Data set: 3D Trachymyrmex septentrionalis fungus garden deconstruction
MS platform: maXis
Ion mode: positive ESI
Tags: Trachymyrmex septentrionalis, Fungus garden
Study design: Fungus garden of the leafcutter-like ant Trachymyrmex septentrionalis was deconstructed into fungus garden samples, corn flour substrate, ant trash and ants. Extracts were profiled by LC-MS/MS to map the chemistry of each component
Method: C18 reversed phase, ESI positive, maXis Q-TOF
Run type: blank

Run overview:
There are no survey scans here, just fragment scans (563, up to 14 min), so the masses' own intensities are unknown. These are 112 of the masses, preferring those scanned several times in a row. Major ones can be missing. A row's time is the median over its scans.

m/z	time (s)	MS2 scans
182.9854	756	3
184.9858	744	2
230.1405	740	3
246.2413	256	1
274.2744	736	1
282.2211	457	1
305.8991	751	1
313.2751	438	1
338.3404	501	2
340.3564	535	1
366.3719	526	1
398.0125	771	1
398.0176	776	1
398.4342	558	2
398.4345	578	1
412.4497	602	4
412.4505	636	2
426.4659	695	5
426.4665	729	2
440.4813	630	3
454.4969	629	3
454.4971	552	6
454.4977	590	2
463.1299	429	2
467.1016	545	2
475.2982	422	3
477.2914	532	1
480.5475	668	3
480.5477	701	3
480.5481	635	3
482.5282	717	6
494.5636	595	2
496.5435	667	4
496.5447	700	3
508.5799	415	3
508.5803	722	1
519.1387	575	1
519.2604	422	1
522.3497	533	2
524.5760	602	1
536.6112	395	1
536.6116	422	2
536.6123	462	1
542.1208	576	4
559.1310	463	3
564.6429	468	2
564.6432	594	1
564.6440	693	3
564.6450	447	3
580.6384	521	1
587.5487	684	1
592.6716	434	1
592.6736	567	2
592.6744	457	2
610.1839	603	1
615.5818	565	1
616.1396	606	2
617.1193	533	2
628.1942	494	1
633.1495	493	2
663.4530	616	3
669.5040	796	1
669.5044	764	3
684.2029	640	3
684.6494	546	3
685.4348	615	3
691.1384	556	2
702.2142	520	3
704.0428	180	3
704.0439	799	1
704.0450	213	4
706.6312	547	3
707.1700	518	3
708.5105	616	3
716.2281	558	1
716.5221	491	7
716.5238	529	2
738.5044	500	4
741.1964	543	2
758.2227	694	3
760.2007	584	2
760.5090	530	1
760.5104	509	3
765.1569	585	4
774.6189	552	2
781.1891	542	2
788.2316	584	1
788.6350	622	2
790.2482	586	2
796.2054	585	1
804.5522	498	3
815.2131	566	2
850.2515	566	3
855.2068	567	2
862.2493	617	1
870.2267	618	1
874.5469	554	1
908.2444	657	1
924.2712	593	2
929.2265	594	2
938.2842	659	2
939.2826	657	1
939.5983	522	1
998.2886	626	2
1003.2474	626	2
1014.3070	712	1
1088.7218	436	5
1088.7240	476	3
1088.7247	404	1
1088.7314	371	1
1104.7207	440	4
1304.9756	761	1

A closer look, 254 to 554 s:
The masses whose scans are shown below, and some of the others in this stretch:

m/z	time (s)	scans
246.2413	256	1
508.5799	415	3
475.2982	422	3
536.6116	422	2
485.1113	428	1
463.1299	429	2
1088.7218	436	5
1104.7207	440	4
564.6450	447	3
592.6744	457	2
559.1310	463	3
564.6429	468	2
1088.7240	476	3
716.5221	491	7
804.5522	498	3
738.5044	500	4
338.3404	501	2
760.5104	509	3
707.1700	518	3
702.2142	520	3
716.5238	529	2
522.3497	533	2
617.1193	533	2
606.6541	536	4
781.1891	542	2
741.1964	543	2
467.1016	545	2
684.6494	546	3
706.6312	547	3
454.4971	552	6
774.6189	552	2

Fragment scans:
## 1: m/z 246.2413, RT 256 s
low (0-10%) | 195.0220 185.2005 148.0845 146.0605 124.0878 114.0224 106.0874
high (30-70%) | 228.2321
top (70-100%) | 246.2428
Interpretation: Composition C14H32NO2+; not identified further.
Annotated peaks: 228.2321 C14H30NO+ (loss of H2O); 246.2428 precursor

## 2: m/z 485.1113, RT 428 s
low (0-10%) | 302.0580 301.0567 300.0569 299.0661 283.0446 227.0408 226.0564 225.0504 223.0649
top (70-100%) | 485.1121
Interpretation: Composition C23H21F3N2NaO3S+; not identified further. This ion alone may not settle the call.

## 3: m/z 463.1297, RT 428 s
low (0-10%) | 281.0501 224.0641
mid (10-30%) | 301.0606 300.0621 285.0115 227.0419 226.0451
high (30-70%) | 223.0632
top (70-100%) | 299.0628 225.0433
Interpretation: Reads as siloxane background ion.

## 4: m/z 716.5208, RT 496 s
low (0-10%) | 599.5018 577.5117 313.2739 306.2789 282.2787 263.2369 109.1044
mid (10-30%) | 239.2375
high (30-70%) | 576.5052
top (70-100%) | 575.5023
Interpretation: [M+H]+ of PE 34:2, C39H74NO8P (rule-based lipid annotation).
Annotated peaks: 239.2375 C16H31O+; 263.2369 C18H31O+; 282.2787 C18H36NO+; 306.2789 C20H36NO+; 313.2739 C19H37O3+; 575.5023 C37H67O4+

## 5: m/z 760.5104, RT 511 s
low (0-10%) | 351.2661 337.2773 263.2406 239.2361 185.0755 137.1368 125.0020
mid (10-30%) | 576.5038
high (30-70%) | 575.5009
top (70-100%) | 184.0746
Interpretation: Lipid: PS 34:2 (C40H74NO10P, [M+H]+).

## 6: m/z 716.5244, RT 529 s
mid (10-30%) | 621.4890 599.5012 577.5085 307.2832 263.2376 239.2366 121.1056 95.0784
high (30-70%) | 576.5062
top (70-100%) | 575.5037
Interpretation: Lipid: PE 34:2 (C39H74NO8P, [M+H]+). Only the total of carbons and double bonds is known.
Annotated peaks: 239.2366 C16H31O+; 263.2376 C18H31O+; 575.5037 C37H67O4+; 621.4890 C34H70O7P+ (loss of C5H5NO)

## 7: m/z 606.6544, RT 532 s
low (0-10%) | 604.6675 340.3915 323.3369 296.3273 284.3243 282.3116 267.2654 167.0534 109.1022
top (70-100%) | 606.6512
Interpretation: Fragments with one fitting formula: 109.1022 C8H13+. No confident formula. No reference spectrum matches.

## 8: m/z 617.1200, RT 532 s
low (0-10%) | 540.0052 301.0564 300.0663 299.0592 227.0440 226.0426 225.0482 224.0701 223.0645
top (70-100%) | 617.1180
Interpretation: No confident formula. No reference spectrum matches.

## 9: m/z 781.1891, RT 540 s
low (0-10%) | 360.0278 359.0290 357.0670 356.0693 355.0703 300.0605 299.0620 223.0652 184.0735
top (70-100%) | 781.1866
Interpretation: Reads as siloxane background ion.

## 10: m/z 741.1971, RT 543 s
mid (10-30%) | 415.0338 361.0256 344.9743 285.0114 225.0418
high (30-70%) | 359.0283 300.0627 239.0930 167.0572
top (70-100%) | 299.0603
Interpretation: Reads as siloxane background ion.

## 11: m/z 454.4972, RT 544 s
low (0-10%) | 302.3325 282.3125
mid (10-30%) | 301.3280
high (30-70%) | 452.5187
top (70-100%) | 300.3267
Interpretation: Ion formula probably C30H64NO+.
Annotated peaks: 300.3267 C19H42NO+

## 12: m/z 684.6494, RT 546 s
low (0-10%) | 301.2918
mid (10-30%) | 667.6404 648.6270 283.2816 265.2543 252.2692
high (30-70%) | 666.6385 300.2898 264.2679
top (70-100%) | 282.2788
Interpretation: A weak lead: Cer 42:0;O4, C42H85NO5, [M+H]+.
Annotated peaks: 252.2692 C17H34N+; 264.2679 C18H34N+; 265.2543 C18H33O+; 282.2788 C18H36NO+; 300.2898 C18H38NO2+; 648.6270 C42H82NO3+ (loss of 2 H2O); 666.6385 C42H84NO4+ (loss of H2O)

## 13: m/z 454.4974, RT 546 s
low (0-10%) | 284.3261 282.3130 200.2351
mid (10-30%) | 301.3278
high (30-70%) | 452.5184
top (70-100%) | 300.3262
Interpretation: Ion formula probably C30H64NO+.
Annotated peaks: 300.3262 C19H42NO+

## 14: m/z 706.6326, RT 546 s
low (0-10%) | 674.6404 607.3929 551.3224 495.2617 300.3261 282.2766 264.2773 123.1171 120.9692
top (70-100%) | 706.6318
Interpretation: Appears at about the same time as scan 12, and together they fit one molecule, C42H85NO5, as [M+H]+ there and [M+Na]+ here. The ion is then C42H85NNaO5+.

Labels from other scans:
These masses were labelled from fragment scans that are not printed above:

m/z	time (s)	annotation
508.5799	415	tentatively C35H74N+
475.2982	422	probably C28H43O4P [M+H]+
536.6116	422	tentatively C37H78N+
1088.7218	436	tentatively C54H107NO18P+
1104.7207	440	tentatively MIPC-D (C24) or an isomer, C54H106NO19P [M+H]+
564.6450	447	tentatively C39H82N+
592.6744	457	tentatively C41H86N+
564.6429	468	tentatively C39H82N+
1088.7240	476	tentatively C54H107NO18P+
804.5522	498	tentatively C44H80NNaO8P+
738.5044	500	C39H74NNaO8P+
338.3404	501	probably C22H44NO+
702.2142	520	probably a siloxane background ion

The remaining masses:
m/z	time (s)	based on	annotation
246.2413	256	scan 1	C14H32NO2+
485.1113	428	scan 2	probably C23H21F3N2NaO3S+
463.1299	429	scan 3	probably a siloxane background ion
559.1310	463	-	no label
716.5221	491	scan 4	PE 34:2, C39H74NO8P [M+H]+
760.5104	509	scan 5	PS 34:2, C40H74NO10P [M+H]+
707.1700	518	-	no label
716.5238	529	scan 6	PE 34:2, C39H74NO8P [M+H]+
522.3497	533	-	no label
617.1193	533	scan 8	no label
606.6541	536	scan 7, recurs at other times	no label (perhaps background, or a peak's tail)
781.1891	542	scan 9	probably a siloxane background ion
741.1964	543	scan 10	probably a siloxane background ion
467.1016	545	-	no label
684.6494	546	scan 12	tentatively Cer 42:0;O4, C42H85NO5 [M+H]+
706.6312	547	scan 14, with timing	probably [M+Na]+ of the molecule that gives 684.6494 (tentatively Cer 42:0;O4)
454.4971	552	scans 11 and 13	tentatively C30H64NO+
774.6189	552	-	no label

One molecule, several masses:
- At 546 s, 2 masses probably come from one molecule, tentatively Cer 42:0;O4 (C42H85NO5): 684.6494 [M+H]+ and 706.6312 [M+Na]+.